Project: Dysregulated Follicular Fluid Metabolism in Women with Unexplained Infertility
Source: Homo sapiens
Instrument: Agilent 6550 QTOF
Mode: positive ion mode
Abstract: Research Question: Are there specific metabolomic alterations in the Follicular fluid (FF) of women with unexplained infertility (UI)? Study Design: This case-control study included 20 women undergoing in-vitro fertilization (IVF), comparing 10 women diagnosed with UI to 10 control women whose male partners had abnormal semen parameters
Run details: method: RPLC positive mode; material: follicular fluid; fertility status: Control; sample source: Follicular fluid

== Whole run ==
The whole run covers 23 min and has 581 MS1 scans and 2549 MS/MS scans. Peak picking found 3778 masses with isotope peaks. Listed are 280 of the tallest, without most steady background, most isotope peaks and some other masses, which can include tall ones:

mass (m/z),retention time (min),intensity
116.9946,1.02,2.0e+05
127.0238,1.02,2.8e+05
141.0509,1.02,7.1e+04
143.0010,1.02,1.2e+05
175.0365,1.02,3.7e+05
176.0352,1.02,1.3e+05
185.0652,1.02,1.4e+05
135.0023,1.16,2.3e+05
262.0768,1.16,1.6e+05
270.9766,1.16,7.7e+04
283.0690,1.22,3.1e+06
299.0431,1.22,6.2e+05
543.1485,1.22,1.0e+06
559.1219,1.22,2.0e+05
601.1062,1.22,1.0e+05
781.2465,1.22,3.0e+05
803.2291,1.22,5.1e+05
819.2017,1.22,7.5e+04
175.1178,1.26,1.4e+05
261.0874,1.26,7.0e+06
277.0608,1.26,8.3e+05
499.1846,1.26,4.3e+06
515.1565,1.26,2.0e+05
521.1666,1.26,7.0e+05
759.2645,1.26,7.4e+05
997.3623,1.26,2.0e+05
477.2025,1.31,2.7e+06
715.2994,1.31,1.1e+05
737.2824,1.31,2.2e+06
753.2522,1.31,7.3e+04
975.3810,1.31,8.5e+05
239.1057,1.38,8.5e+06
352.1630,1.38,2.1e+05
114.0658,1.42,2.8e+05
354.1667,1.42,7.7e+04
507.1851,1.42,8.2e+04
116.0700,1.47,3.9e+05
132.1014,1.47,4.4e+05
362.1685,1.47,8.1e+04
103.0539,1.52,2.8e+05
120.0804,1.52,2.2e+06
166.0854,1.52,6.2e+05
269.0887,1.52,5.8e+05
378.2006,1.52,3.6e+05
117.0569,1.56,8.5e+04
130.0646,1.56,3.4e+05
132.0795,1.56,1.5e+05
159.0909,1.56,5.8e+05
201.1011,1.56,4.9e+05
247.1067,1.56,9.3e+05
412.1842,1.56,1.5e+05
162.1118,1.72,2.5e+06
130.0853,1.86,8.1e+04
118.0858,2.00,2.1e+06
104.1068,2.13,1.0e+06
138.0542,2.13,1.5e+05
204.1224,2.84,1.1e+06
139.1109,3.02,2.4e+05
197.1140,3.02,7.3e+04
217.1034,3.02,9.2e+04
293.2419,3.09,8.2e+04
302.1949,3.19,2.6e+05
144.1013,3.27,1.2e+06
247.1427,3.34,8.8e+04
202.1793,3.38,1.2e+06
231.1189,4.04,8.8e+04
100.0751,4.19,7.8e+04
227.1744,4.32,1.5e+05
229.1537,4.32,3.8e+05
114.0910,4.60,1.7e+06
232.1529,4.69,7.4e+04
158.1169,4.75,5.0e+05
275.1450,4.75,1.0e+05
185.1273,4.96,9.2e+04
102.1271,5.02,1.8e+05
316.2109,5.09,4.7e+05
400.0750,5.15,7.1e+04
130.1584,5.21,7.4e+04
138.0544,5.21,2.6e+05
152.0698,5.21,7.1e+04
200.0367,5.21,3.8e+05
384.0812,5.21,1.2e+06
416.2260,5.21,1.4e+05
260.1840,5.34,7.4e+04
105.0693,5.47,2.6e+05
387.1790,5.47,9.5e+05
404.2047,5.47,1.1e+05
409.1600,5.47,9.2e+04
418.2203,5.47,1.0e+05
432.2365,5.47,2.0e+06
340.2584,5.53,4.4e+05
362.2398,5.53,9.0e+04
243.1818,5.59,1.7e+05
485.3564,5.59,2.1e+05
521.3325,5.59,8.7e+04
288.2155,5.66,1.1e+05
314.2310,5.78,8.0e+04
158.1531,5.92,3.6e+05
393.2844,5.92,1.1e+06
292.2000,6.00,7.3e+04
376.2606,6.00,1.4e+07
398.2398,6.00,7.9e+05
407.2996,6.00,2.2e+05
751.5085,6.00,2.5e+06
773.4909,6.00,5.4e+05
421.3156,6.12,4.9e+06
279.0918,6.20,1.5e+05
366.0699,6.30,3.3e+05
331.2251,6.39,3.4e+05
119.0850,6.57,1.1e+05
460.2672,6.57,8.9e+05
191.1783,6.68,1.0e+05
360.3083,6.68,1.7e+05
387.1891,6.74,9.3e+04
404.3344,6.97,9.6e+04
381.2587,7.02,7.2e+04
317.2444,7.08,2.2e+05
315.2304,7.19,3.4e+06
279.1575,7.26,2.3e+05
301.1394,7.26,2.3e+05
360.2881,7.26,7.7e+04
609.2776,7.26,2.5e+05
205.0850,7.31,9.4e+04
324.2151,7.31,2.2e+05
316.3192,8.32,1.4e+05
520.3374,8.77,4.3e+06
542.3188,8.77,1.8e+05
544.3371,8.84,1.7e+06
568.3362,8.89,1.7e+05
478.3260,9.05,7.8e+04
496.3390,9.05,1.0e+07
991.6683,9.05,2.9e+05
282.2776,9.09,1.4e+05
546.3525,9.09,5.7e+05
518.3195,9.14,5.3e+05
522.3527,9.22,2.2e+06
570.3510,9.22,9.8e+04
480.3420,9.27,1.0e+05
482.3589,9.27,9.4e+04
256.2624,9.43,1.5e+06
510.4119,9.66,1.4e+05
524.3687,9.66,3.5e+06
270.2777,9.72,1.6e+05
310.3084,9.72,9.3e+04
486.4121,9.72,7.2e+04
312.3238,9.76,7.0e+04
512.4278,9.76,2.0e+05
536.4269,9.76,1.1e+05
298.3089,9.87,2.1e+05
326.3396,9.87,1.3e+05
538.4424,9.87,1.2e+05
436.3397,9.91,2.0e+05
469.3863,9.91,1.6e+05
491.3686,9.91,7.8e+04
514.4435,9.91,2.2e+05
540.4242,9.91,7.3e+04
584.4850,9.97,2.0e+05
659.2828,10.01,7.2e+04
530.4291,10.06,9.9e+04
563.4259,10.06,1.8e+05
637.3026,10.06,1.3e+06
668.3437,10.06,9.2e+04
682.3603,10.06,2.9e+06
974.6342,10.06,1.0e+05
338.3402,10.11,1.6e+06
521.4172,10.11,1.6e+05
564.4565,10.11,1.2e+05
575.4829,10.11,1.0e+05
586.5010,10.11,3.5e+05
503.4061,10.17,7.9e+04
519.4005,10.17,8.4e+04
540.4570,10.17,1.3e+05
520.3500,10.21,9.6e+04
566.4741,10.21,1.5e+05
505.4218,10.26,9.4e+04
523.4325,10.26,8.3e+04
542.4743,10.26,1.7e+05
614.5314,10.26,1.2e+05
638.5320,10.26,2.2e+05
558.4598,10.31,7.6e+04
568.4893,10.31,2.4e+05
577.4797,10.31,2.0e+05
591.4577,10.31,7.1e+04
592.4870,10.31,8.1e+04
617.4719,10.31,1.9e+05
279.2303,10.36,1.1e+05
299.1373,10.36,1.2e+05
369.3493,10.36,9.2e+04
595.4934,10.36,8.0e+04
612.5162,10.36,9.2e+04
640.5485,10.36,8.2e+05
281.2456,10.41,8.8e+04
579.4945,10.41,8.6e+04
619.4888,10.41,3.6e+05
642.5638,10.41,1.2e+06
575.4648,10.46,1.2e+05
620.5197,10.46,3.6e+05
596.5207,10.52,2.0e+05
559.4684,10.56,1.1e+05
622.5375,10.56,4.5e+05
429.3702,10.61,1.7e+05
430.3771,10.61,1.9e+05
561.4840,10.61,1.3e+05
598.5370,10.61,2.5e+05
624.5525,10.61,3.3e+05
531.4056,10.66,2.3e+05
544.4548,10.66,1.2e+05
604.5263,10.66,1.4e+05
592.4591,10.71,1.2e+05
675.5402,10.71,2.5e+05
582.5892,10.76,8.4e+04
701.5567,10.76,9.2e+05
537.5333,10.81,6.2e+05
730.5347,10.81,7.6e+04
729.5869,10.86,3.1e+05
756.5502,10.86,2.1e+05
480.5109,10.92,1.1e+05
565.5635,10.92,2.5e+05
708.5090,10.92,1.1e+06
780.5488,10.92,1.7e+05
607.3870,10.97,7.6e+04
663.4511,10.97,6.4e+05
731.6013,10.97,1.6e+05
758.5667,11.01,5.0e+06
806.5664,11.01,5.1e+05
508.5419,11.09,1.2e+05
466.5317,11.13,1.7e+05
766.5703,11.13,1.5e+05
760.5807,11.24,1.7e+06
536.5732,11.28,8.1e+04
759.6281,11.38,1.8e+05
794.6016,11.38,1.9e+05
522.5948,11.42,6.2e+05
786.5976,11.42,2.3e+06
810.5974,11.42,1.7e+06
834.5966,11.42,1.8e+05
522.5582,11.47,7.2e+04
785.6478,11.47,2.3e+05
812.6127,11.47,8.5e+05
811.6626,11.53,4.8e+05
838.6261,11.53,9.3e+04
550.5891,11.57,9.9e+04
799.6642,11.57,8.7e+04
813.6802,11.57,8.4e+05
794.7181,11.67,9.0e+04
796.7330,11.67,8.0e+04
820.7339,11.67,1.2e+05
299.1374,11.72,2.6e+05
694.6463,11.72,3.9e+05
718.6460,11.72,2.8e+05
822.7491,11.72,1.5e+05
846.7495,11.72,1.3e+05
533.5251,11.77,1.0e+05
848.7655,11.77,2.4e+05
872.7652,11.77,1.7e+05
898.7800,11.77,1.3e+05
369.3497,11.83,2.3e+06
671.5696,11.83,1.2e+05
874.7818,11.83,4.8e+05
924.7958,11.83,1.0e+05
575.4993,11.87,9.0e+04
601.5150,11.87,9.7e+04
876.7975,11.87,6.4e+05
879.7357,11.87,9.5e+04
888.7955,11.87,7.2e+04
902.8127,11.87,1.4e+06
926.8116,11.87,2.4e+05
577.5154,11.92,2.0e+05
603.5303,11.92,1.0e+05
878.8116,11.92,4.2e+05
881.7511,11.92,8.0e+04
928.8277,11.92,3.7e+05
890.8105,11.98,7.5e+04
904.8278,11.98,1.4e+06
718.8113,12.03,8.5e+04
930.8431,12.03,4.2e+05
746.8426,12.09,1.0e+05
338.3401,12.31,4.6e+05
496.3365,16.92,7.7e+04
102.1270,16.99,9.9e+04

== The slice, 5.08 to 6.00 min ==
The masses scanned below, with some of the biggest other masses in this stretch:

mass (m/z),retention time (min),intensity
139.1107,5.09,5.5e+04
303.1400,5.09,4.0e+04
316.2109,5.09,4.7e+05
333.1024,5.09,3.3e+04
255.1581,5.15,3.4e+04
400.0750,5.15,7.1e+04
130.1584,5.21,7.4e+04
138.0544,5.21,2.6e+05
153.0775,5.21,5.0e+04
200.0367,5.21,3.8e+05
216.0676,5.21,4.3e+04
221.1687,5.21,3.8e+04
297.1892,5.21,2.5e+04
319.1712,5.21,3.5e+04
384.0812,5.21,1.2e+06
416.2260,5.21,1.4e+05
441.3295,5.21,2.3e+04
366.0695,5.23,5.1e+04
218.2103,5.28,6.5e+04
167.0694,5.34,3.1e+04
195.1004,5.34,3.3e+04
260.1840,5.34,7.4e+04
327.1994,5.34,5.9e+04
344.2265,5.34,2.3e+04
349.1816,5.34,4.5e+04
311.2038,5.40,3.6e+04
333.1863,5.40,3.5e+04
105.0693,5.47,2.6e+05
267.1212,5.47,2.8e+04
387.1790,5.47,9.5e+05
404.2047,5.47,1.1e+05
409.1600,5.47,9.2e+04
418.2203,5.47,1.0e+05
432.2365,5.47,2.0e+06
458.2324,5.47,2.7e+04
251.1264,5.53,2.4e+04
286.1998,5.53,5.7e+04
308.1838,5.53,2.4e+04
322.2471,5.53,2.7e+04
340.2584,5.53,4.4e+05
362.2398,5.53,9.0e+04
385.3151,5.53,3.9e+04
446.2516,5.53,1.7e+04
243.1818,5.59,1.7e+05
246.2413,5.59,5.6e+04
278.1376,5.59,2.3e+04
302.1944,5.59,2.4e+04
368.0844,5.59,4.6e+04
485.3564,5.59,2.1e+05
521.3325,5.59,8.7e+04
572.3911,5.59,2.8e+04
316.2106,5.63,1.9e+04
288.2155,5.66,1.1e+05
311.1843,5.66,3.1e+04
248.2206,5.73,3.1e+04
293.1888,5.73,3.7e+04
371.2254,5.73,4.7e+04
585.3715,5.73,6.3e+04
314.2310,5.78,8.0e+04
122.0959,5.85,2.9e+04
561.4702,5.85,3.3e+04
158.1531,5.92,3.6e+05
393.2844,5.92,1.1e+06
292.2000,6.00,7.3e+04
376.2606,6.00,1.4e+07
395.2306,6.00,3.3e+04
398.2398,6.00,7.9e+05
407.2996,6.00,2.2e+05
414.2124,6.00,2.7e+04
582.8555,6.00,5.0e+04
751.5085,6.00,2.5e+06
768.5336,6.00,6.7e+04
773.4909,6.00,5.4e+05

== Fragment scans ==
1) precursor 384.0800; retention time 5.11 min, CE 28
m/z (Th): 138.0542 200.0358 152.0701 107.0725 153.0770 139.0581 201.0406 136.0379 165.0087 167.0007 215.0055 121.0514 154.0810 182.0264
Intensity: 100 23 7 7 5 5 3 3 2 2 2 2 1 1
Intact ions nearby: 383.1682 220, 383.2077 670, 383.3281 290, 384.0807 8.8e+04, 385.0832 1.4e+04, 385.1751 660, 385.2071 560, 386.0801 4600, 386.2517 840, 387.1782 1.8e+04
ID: Putatively Pantoprazole (C16H15F2N3O4S, [M+H]+): COc1ccnc(CS(=O)c2nc3ccc(OC(F)F)cc3[nH]2)c1OC Isomers are not excluded. Compound class: Benzimidazoles.
Peak formulas, by exact mass:
200.0358 C8H10NO3S+
136.0379 C7H6NO2+

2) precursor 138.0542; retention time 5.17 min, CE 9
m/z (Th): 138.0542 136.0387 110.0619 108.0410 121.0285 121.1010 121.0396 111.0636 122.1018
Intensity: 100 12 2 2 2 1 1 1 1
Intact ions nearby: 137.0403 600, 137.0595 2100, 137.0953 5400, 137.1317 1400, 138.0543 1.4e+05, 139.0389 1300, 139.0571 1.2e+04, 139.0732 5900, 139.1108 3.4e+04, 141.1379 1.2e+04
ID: Elutes with scan 1, which has this ion among its fragments, so it may be a piece formed before the scan. Going by this scan only: Ion formula C7H8NO2+; adduct and structure open. Possibly formed in the source.

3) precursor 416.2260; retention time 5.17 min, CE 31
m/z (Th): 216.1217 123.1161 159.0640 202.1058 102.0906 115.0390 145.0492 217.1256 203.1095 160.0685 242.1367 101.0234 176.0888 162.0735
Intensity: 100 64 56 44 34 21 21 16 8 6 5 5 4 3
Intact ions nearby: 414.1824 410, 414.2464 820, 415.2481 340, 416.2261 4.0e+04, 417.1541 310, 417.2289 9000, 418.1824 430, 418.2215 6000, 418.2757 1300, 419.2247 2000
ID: Likely formula C20H33NO8 ([M+H]+, ion C20H34NO8+). (p = 0.97).
Peak formulas, by exact mass:
242.1367 C12H20NO4+
216.1217 C10H18NO4+
202.1058 C9H16NO4+
159.0640 C7H11O4+
145.0492 C6H9O4+
123.1161 C9H15+
102.0906 C5H12NO+
101.0234 C4H5O3+
Structure candidates for C20H33NO8 [M+H]+, most likely first:
COC(=O)CCC(=O)OCCN1C(C)(C)CC(OC(=O)CCC(=O)O)CC1(C)C (in silico), p=0.17
something else, p=0.83

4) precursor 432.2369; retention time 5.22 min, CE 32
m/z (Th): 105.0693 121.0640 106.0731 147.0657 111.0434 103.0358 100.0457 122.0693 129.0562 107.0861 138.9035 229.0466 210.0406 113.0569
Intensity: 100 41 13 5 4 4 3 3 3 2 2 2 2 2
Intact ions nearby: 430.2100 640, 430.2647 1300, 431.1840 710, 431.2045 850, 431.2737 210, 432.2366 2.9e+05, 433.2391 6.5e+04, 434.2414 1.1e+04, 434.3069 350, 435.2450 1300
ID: Likely formula C24H30O6 ([M+NH4]+, ion C24H34NO6+). (p = 0.98).
Peak formulas, by exact mass:
121.0640 C8H9O+
111.0434 C6H7O2+
105.0693 C8H9+

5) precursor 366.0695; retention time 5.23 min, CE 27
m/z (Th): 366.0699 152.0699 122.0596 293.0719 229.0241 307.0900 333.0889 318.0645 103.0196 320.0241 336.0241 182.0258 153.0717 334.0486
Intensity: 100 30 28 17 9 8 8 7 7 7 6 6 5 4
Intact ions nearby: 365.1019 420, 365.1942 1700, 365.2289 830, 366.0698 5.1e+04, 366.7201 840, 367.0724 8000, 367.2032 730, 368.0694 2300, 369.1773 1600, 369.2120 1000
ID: Ion formula C16H14F2N3O3S+; adduct and structure open. (p = 0.95). Likely class: Benzimidazoles.
Peak formulas, by exact mass:
366.0699 C16H14F2N3O3S+ (precursor)
333.0889 C16H13F2N3O3+•
103.0196 C4H7OS+

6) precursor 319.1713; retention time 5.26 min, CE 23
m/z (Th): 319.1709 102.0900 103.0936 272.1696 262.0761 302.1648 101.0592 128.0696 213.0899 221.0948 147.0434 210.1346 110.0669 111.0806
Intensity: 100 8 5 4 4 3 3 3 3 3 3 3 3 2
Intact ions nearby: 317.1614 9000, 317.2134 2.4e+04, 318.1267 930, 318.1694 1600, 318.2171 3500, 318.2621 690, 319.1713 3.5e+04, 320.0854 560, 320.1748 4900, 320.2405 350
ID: Fragments with one fitting formula: 128.0696 C6H10NO2+, 101.0592 C5H9O2+.

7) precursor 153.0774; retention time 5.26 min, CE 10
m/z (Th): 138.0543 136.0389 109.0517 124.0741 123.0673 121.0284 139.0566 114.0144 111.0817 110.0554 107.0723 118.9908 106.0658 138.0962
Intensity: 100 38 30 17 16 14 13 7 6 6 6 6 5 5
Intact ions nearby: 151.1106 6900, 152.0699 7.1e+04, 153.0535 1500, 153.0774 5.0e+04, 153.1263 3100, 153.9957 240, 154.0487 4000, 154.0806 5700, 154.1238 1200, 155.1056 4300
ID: Losses from the precursor: CH2O to 123.0673. Fragments with one fitting formula: 138.0543 C7H8NO2+.

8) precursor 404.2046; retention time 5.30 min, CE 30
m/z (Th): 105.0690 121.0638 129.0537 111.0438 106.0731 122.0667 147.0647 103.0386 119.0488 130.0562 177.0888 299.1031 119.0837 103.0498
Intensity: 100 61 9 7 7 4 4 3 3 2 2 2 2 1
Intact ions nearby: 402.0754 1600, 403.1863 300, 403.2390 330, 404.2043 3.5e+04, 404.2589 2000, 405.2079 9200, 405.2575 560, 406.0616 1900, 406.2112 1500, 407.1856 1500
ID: Likely formula C22H26O6 ([M+NH4]+, ion C22H30NO6+). (p = 0.95).
Peak formulas, by exact mass:
147.0647 C6H11O4+
129.0537 C6H9O3+
121.0638 C8H9O+
111.0438 C6H7O2+
105.0690 C8H9+
Structure candidates for C22H26O6 [M+NH4]+, most likely first:
Cc1ccc(C2OC3COC(c4ccc(C)cc4)OC3C(C(O)CO)O2)cc1, p=0.47
Cc1ccc(C2OCC(C(O)C(O)C3COC(c4ccc(C)cc4)O3)O2)cc1, p=0.09
Cc1ccccc1C1OC2COC(c3ccccc3C)OC2C(C(O)CO)O1, p=0.04
Cc1ccc(C2OCC(C3OC(c4ccc(C)cc4)OC3C(O)CO)O2)cc1, p=0.03
something else, p=0.37

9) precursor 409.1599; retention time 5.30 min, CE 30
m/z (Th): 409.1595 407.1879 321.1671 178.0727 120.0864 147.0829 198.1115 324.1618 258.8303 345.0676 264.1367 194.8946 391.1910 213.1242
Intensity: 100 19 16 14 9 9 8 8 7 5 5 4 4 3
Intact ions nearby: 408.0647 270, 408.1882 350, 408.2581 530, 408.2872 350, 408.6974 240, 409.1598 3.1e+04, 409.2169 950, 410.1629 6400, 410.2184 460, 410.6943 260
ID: Comes out with scan 8, and the two masses fit one molecule, C22H26O6, as [M+NH4]+ there and [M+Na]+ here. That would make the ion C22H26NaO6+.

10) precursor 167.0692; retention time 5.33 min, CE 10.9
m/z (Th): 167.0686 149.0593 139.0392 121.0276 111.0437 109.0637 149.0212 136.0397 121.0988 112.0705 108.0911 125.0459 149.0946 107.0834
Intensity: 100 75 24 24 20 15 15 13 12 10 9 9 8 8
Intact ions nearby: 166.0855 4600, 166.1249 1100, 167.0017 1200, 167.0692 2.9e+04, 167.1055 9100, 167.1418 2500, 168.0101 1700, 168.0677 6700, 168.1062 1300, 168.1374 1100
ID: Ion formula C9H11O3+; adduct and structure open. Possibly formed in the source. (p = 0.99).
Peak formulas, by exact mass:
167.0686 C9H11O3+ (precursor)
149.0593 C9H9O2+ (loss of H2O)
121.0276 C7H5O2+ (loss of C2H6O)
111.0437 C6H7O2+ (loss of C3H4O)
109.0637 C7H9O+ (loss of C2H2O2)

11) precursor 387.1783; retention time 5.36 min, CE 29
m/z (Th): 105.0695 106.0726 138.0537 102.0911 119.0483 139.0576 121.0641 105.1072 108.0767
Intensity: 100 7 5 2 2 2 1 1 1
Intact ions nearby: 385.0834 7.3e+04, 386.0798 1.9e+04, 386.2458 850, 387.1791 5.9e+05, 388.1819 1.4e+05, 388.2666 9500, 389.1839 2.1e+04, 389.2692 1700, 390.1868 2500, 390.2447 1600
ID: Likely formula C22H26O6 ([M+H]+, ion C22H27O6+). (p = 0.83).
Peak formulas, by exact mass:
105.0695 C8H9+
Structure candidates for C22H26O6 [M+H]+, most likely first:
Cc1ccc(C2OC3COC(c4ccc(C)cc4)OC3C(C(O)CO)O2)cc1, p=0.55
Cc1ccc(C2OCC(C(O)C(O)C3COC(c4ccc(C)cc4)O3)O2)cc1, p=0.04
something else, p=0.41

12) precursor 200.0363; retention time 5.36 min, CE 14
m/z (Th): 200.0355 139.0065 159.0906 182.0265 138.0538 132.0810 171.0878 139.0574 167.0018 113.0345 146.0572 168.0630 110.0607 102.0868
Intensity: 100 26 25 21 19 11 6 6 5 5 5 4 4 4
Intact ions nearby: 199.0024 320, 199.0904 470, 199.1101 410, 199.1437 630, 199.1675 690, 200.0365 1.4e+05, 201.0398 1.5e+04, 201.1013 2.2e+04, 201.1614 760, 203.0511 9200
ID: Ion formula C8H10NO3S+; adduct and structure open. A better scan would help confirm this.

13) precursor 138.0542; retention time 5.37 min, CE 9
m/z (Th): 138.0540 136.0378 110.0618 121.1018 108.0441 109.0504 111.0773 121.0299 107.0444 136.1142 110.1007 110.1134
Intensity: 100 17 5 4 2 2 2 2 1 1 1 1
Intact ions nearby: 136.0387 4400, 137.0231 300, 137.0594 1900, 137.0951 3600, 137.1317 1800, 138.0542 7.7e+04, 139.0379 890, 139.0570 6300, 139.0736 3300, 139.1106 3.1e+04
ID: This mass peaks at the same time as that of scan 1, whose fragments include this mass, so it may be a piece formed before the scan. Going by this scan only: Ion formula C7H8NO2+; adduct and structure open. Possibly formed in the source.

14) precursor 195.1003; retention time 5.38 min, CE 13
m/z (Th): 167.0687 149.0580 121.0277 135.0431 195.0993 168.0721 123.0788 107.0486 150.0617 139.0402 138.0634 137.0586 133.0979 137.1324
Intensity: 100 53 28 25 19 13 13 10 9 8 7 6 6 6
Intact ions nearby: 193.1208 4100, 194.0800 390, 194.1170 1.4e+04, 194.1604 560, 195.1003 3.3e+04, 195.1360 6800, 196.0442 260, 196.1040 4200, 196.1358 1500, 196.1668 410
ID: Likely formula C11H14O3 ([M+H]+, ion C11H15O3+). (p = 0.93).
Peak formulas, by exact mass:
195.0993 C11H15O3+ (precursor)
167.0687 C9H11O3+ (loss of C2H4)
149.0580 C9H9O2+ (loss of C2H6O)
137.0586 C8H9O2+ (loss of C3H6O)
135.0431 C8H7O2+ (loss of C3H8O)
123.0788 C8H11O+ (loss of C3H4O2)
121.0277 C7H5O2+ (loss of C4H10O)
107.0486 C7H7O+ (loss of C4H8O2)
Structure candidates for C11H14O3 [M+H]+, most likely first:
Ethyl 4-ethoxybenzoate, CCOC(=O)c1ccc(OCC)cc1, p=0.31
something else, p=0.69

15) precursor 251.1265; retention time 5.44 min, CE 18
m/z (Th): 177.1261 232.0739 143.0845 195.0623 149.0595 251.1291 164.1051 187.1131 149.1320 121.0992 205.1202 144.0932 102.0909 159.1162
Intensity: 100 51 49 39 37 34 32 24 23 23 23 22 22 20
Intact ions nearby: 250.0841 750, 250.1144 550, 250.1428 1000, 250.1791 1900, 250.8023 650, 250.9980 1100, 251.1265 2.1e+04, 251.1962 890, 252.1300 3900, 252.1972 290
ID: Best ion formula, uncertain: C14H19O4+. Possibly formed in the source.

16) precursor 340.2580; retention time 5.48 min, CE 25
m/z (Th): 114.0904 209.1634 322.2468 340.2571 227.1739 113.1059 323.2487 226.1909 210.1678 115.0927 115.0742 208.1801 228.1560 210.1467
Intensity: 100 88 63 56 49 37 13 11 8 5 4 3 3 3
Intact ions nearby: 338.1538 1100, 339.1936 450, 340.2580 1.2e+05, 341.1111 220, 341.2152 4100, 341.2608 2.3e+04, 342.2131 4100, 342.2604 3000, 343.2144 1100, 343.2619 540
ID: Likely formula C18H33N3O3 ([M+H]+, ion C18H34N3O3+). (p = 0.89).
Peak formulas, by exact mass:
340.2571 C18H34N3O3+ (precursor)
322.2468 C18H32N3O2+ (loss of H2O)
227.1739 C12H23N2O2+
209.1634 C12H21N2O+
114.0904 C6H12NO+
113.1059 C6H13N2+
Structure candidates for C18H33N3O3 [M+H]+, most likely first:
O=C1CCCCCNC(=O)CCCCCNC(=O)CCCCCN1, p=0.56
something else, p=0.44

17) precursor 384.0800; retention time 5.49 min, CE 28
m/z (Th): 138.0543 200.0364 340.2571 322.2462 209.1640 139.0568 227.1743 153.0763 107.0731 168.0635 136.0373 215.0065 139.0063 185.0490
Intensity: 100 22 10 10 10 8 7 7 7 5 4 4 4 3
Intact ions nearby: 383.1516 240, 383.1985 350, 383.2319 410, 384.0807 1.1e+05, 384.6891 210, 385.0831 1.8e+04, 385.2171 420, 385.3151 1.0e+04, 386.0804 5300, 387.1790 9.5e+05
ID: [M+H]+ of C16H15F2N3O4S; a weak lead is COc1ccnc(CS(=O)c2nc3ccc(C(O)(F)F)cc3[nH]2)c1OC or something close to it. (p = 0.52). Likely class: Benzimidazoles.
Peak formulas, by exact mass:
136.0373 C7H6NO2+

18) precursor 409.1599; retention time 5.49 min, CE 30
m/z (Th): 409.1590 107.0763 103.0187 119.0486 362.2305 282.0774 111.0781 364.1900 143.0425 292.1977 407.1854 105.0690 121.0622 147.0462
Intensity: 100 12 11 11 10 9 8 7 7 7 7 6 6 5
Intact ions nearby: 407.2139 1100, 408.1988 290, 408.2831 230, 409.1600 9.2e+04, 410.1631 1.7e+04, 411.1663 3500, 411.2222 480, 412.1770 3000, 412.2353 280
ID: Elutes with scan 8, and together they fit one molecule, C22H26O6, as [M+NH4]+ there and [M+Na]+ here. That would make the ion C22H26NaO6+.

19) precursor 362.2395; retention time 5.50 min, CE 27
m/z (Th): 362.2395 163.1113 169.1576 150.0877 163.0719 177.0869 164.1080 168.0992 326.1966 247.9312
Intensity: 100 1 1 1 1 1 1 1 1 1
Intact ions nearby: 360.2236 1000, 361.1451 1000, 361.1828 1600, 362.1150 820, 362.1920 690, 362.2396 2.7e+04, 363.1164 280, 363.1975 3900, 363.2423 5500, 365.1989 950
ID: Elutes with scan 16, and together they fit one molecule, C18H33N3O3, as [M+H]+ there and [M+Na]+ here. [M+Na]+ of C18H33N3O3, probably O=C1CCCCCNC(=O)CCCCCNC(=O)CCCCCN1. (p = 0.70). Likely class: Lactams. This ion alone may not settle the call.
Peak formulas, by exact mass:
362.2395 C18H33N3NaO3+ (precursor)
177.0869 C9H14NaO2+
169.1576 C11H21O+
163.1113 C11H15O+
163.0719 C8H12NaO2+
150.0877 C7H13NNaO+

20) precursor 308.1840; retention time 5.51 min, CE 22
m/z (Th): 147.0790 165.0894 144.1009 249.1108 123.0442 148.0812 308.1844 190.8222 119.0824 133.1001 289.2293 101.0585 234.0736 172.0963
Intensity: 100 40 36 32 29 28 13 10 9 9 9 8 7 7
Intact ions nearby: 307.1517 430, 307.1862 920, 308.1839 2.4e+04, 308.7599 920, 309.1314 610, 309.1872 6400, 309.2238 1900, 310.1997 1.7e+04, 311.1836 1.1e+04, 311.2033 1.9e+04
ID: Ion formula C17H26NO4+; adduct and structure open. (p = 0.99).
Peak formulas, by exact mass:
308.1844 C17H26NO4+ (precursor)
249.1108 C14H17O4+ (loss of C3H9N)
172.0963 C8H14NO3+
165.0894 C10H13O2+
147.0790 C10H11O+
144.1009 C7H14NO2+
133.1001 C10H13+
101.0585 C5H9O2+
Structure candidates for C17H25NO4 [M+H]+, most likely first:
CC(C)c1ccc(C(=O)OC(CC(=O)[O-])C[N+](C)(C)C)cc1 (in silico), p=0.07
CCCc1ccc(C(=O)OC(CC(=O)[O-])C[N+](C)(C)C)cc1 (in silico), p=0.03
something else, p=0.90

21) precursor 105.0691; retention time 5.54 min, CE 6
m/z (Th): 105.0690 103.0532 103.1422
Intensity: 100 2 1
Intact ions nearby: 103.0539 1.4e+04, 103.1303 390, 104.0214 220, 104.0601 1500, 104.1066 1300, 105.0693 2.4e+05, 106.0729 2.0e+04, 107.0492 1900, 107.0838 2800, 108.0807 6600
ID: This mass peaks at the same time as that of scan 4, whose fragments include this mass, so it may be a piece formed before the scan. Going by this scan only: Ion formula C8H9+; adduct and structure open. A better scan would help confirm this.

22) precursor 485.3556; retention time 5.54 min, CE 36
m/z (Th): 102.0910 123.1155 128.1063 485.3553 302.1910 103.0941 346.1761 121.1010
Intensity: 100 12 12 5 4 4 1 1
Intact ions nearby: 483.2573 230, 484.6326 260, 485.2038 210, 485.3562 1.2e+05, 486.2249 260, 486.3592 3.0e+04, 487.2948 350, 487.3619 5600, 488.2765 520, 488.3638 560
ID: Likely formula C26H48N2O6 ([M+H]+, ion C26H49N2O6+). (p = 0.97). Likely class: Piperidines.
Peak formulas, by exact mass:
485.3553 C26H49N2O6+ (precursor)
128.1063 C7H14NO+
123.1155 C9H15+
102.0910 C5H12NO+
Structure candidates for C26H48N2O6 [M+H]+, most likely first:
CC1(C)CC(OC(=O)CCC(=O)OC2CC(C)(C)N(CCO)C(C)(C)C2)CC(C)(C)N1CCO, p=0.59
CCON1C(C)(C)CC(OC(=O)CCC(=O)OC2CC(C)(C)N(OCC)C(C)(C)C2)CC1(C)C, p=0.04
something else, p=0.37

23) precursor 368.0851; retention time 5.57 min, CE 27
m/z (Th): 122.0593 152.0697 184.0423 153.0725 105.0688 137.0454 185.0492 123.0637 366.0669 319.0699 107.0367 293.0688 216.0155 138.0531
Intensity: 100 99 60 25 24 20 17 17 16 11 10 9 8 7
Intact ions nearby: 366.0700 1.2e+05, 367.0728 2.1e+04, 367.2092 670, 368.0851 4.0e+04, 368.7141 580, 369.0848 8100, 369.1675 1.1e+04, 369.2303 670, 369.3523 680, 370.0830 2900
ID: [M+H]+ of C16H15F2N3O3S: Pantoprazole sulfide, COc1ccnc(CSc2nc3ccc(OC(F)F)cc3[nH]2)c1OC, or an isomer much like it. (p = 0.91). Likely class: Benzimidazoles.
Peak formulas, by exact mass:
185.0492 C11H6FN2+
184.0423 C5H11FNO3S+
138.0531 C7H8NO2+
137.0454 C7H7NO2+•
105.0688 C8H9+
Structure candidates for C16H15F2N3O3S [M+H]+, most likely first:
Pantoprazole sulfide, COc1ccnc(CSc2nc3ccc(OC(F)F)cc3[nH]2)c1OC, p=0.41
something else, p=0.59

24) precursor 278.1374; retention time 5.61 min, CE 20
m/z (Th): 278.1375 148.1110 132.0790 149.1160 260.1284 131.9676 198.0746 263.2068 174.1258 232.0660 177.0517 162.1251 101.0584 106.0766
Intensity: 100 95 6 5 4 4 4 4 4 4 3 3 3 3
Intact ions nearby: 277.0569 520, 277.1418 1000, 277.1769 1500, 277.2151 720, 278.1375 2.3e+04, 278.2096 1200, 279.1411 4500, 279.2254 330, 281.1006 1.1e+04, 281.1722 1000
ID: Best ion formula, uncertain: C15H20NO4+. (p = 0.83).
Peak formulas, by exact mass:
278.1375 C15H20NO4+ (precursor)
198.0746 C9H12NO4+ (loss of C6H8)
148.1110 C10H14N+
132.0790 C9H10N+

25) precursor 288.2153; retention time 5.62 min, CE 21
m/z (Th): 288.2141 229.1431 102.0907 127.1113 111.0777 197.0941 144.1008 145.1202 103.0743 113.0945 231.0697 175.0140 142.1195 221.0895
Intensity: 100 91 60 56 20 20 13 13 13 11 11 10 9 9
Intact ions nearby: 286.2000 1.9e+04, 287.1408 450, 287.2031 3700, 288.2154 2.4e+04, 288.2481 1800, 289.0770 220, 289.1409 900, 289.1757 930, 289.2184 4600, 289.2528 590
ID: Best ion formula, uncertain: C15H30NO4+. (p = 0.82). Likely class: Fatty Acyls.
Peak formulas, by exact mass:
288.2141 C15H30NO4+ (precursor)
145.1202 C8H17O2+
144.1008 C7H14NO2+
127.1113 C8H15O+
113.0945 C7H13O+
103.0743 C5H11O2+
102.0907 C5H12NO+

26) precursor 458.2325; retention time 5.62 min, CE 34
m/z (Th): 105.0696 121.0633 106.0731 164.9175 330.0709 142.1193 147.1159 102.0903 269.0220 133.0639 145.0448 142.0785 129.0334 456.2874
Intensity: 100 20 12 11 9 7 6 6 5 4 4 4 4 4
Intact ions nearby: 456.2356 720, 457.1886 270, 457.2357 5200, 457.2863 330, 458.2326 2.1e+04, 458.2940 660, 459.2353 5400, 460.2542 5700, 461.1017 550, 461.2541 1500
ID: Fragments with one fitting formula: 147.1159 C11H15+, 121.0633 C8H9O+, 102.0903 C5H12NO+.

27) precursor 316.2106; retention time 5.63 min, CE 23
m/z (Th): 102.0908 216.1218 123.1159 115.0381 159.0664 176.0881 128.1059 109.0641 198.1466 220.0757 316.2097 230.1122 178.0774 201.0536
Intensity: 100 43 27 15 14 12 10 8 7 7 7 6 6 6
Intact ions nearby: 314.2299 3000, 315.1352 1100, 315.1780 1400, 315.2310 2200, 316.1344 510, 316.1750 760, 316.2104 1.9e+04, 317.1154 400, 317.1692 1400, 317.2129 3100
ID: Likely formula C16H29NO5 ([M+H]+, ion C16H30NO5+). A better scan would help confirm this. (p = 0.72).
Peak formulas, by exact mass:
316.2097 C16H30NO5+ (precursor)
216.1218 C10H18NO4+
198.1466 C11H20NO2+
159.0664 C10H9NO+•
128.1059 C7H14NO+
123.1159 C9H15+
115.0381 C5H7O3+
109.0641 C7H9O+
102.0908 C5H12NO+
Structure candidates for C16H29NO5 [M+H]+, most likely first:
COC(=O)CCC(=O)OCCN1C(C)(C)CC(O)CC1(C)C, p=0.31
C=C(CC(=O)OC)OOCCN1C(C)(C)CC(O)CC1(C)C, p=0.12
something else, p=0.57

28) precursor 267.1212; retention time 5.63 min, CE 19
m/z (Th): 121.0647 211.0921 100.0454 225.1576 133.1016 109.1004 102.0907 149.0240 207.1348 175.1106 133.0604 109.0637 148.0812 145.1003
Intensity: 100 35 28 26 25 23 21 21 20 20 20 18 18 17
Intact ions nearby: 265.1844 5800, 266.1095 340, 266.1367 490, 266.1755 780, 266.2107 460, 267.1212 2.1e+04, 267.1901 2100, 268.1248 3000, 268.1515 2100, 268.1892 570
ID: Best ion formula, uncertain: C14H19O5+. Much of the strong signal is not assigned to this ion.

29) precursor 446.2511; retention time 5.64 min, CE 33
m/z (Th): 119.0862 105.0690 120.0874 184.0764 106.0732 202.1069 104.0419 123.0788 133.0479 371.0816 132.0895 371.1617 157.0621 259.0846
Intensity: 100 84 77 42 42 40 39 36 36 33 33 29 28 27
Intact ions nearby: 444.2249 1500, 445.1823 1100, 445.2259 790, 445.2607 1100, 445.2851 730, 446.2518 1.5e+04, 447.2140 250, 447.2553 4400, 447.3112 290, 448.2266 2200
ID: Fragments with one fitting formula: 105.0690 C8H9+.

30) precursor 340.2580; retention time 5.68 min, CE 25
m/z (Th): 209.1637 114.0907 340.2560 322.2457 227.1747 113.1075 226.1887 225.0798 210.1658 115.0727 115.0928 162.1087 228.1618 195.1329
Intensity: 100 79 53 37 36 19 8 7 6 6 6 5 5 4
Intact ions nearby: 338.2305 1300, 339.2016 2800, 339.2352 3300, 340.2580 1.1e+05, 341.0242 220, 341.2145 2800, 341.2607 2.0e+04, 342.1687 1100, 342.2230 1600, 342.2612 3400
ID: Appears at about the same time as scan 19, and together they fit one molecule, C18H33N3O3, as [M+Na]+ there and [M+H]+ here. That would make the ion C18H34N3O3+.
Peak formulas, by exact mass:
340.2560 C18H34N3O3+ (precursor)
322.2457 C18H32N3O2+ (loss of H2O)
226.1887 C12H24N3O+
209.1637 C12H21N2O+
114.0907 C6H12NO+
Structure candidates for C18H33N3O3 [M+H]+, most likely first:
O=C1CCCCCNC(=O)CCCCCNC(=O)CCCCCN1, p=0.56
something else, p=0.44

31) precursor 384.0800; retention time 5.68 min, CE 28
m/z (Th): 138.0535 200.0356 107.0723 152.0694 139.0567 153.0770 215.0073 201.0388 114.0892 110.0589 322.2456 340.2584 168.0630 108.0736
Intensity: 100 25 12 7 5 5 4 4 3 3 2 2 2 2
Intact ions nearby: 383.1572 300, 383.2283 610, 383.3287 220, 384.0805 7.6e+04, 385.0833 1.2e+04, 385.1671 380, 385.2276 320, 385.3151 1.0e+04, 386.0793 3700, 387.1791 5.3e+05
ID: [M+H]+ of C16H15F2N3O4S; a weak lead is COc1ccnc(CS(=O)c2nc3ccc(C(O)(F)F)cc3[nH]2)c1OC or something close to it. (p = 0.52). Likely class: Benzimidazoles.
Peak formulas, by exact mass:
200.0356 C8H10NO3S+
152.0694 C8H10NO2+
138.0535 C7H8NO2+

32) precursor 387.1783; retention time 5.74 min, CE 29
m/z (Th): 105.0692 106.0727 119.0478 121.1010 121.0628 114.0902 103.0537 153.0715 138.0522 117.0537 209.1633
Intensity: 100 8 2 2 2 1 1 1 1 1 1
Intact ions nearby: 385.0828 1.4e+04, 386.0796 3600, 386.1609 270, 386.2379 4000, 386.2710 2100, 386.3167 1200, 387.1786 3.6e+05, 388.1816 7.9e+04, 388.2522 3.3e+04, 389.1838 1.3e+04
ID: Tentatively Cc1ccc(C2OC3COC(c4ccc(C)cc4)OC3C(C(O)CO)O2)cc1 (C22H26O6, [M+H]+). (p = 0.51).
Peak formulas, by exact mass:
105.0692 C8H9+
Structure candidates for C22H26O6 [M+H]+, most likely first:
Cc1ccc(C2OC3COC(c4ccc(C)cc4)OC3C(C(O)CO)O2)cc1, p=0.51
Cc1ccc(C2OCC(C3OC(c4ccc(C)cc4)OC3C(O)CO)O2)cc1, p=0.05
Cc1ccc(C2OCC(C(O)C(O)C3COC(c4ccc(C)cc4)O3)O2)cc1, p=0.04
something else, p=0.40

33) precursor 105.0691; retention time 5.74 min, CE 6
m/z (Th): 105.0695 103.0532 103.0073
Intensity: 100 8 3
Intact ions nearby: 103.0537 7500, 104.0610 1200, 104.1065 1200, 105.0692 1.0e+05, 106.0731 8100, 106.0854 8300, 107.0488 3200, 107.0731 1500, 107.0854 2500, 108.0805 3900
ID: Appears at about the same time as scan 32, which has this ion among its fragments, so it may be a piece broken off in the ion source. From this scan alone: Ion formula C8H9+; adduct and structure open. Possibly formed in the source.

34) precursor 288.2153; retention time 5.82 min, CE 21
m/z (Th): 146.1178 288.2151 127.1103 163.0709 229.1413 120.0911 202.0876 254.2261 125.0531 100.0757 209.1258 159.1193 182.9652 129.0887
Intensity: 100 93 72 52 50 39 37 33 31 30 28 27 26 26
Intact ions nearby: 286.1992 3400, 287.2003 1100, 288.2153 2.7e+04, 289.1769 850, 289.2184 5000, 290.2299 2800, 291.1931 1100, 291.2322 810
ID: Best ion formula, uncertain: C15H30NO4+. Much of the strong signal is not assigned to this ion.

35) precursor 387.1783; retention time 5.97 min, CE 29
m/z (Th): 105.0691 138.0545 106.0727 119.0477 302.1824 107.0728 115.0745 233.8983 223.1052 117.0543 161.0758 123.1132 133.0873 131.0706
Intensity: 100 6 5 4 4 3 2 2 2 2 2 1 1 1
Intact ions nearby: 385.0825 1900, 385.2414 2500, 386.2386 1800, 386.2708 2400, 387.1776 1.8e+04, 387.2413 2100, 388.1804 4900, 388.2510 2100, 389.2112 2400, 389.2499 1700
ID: Likely formula C22H26O6 ([M+H]+, ion C22H27O6+). (p = 0.82).
Peak formulas, by exact mass:
105.0691 C8H9+
Structure candidates for C22H26O6 [M+H]+, most likely first:
Cc1ccc(C2OC3COC(c4ccc(C)cc4)OC3C(C(O)CO)O2)cc1, p=0.55
Cc1ccc(C2OCC(C(O)C(O)C3COC(c4ccc(C)cc4)O3)O2)cc1, p=0.04
something else, p=0.41

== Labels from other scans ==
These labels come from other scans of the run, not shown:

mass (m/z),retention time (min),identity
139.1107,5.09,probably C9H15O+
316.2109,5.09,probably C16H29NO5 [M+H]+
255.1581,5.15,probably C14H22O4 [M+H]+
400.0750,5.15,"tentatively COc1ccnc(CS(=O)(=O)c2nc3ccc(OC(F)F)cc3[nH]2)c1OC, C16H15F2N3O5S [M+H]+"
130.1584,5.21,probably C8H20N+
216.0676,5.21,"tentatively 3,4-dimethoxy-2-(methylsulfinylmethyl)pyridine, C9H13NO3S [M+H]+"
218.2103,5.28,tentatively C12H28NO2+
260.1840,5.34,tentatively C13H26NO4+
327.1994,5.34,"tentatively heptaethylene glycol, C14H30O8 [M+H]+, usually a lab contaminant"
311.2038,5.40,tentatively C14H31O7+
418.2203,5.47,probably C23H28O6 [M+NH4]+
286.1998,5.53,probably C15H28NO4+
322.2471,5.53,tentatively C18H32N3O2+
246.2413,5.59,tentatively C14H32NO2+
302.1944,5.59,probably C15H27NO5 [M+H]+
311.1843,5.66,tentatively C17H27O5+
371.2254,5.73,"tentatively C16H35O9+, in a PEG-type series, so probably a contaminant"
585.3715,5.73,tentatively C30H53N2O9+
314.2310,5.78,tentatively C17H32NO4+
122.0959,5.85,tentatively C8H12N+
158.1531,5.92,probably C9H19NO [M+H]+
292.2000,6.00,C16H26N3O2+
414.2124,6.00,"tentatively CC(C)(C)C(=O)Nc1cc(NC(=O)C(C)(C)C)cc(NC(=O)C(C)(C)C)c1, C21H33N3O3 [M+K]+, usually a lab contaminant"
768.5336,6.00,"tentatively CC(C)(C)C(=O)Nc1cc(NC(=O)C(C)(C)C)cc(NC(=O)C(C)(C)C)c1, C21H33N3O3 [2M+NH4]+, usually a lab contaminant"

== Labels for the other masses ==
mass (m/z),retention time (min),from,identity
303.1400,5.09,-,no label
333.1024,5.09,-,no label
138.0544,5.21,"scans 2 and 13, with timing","C7H8NO2+, probably an in-source fragment of the molecule that gives 384.0812 (putatively Pantoprazole)"
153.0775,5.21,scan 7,no label
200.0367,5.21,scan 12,probably C8H10NO3S+
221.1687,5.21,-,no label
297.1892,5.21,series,"likely a PEG-type polymer or detergent, one of a series 44.026 Da apart in neutral mass"
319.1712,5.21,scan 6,no label
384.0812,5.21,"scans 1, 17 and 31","putatively Pantoprazole, C16H15F2N3O4S [M+H]+"
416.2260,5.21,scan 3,probably C20H33NO8 [M+H]+
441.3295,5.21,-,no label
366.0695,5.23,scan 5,C16H14F2N3O3S+
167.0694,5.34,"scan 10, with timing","C9H11O3+, probably an in-source fragment of the molecule that gives 195.1004 (C11H14O3)"
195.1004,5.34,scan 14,probably C11H14O3 [M+H]+
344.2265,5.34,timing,"probably [M+NH4]+ of the molecule that gives 327.1994 (tentatively heptaethylene glycol), usually a lab contaminant"
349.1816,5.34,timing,"probably [M+Na]+ of the molecule that gives 327.1994 (tentatively heptaethylene glycol), usually a lab contaminant"
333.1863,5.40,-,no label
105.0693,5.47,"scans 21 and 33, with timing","C8H9+, probably an in-source fragment of the molecule that gives 387.1790 (C22H26O6)"
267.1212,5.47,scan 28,tentatively C14H19O5+ (the spectrum may be mixed)
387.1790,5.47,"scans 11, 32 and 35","tentatively Cc1ccc(C2OC3COC(c4ccc(C)cc4)OC3C(C(O)CO)O2)cc1, C22H26O6 [M+H]+"
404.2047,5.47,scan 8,probably C22H26O6 [M+NH4]+
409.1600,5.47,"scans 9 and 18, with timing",probably [M+Na]+ of the molecule that gives 387.1790 (C22H26O6)
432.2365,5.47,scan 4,probably C24H30O6 [M+NH4]+
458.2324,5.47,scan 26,no label
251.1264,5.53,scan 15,tentatively C14H19O4+
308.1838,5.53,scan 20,C17H26NO4+
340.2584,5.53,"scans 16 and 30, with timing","probably [M+H]+ of the molecule that gives 362.2398 (likely O=C1CCCCCNC(=O)CCCCCNC(=O)CCCCCN1), usually a lab contaminant"
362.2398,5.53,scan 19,"likely O=C1CCCCCNC(=O)CCCCCNC(=O)CCCCCN1, C18H33N3O3 [M+Na]+, usually a lab contaminant"
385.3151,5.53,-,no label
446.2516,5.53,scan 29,no label
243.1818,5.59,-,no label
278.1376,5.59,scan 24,tentatively C15H20NO4+
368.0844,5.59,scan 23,"Pantoprazole sulfide or an isomer, C16H15F2N3O3S [M+H]+"
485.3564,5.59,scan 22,probably C26H48N2O6 [M+H]+
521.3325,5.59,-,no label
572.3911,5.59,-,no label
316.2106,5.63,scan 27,probably C16H29NO5 [M+H]+
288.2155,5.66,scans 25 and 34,tentatively C15H30NO4+
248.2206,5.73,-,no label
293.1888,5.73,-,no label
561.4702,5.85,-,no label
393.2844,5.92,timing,"probably [M+NH4]+ of the molecule that gives 414.2124 (C21H33N3O3), usually a lab contaminant"
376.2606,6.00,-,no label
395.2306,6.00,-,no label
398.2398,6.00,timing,"probably [M+Na]+ of the molecule that gives 414.2124 (C21H33N3O3), usually a lab contaminant"
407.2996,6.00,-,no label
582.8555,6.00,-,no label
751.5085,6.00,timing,"probably [2M+H]+ of the molecule that gives 414.2124 (C21H33N3O3), usually a lab contaminant"
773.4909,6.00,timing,"probably [2M+Na]+ of the molecule that gives 768.5336 (C21H33N3O3), usually a lab contaminant"

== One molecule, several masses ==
- At 5.21 min, 2 masses probably come from one molecule, putatively Pantoprazole (C16H15F2N3O4S): 384.0812 [M+H]+ and 138.0544 fragment.
- At 5.34 min, 3 masses probably come from one molecule, tentatively heptaethylene glycol (C14H30O8), usually a lab contaminant: 327.1994 [M+H]+, 349.1816 [M+Na]+ and 344.2265 [M+NH4]+.
- At 5.34 min, 2 masses probably come from one molecule, C11H14O3: 195.1004 [M+H]+ and 167.0694 fragment.
- At 5.47 min, 3 masses probably come from one molecule, tentatively Cc1ccc(C2OC3COC(c4ccc(C)cc4)OC3C(C(O)CO)O2)cc1 (C22H26O6): 387.1790 [M+H]+, 409.1600 [M+Na]+ and 105.0693 fragment.
- At 5.53 min, 2 masses probably come from one molecule, likely O=C1CCCCCNC(=O)CCCCCNC(=O)CCCCCN1 (C18H33N3O3), usually a lab contaminant: 362.2398 [M+Na]+ and 340.2584 [M+H]+.
- At 6.00 min, 4 masses probably come from one molecule, tentatively CC(C)(C)C(=O)Nc1cc(NC(=O)C(C)(C)C)cc(NC(=O)C(C)(C)C)c1 (C21H33N3O3), usually a lab contaminant: 414.2124 [M+K]+, 398.2398 [M+Na]+, 393.2844 [M+NH4]+ and 751.5085 [2M+H]+.
- At 6.00 min, 2 masses probably come from one molecule, tentatively CC(C)(C)C(=O)Nc1cc(NC(=O)C(C)(C)C)cc(NC(=O)C(C)(C)C)c1 (C21H33N3O3), usually a lab contaminant: 768.5336 [2M+NH4]+ and 773.4909 [2M+Na]+.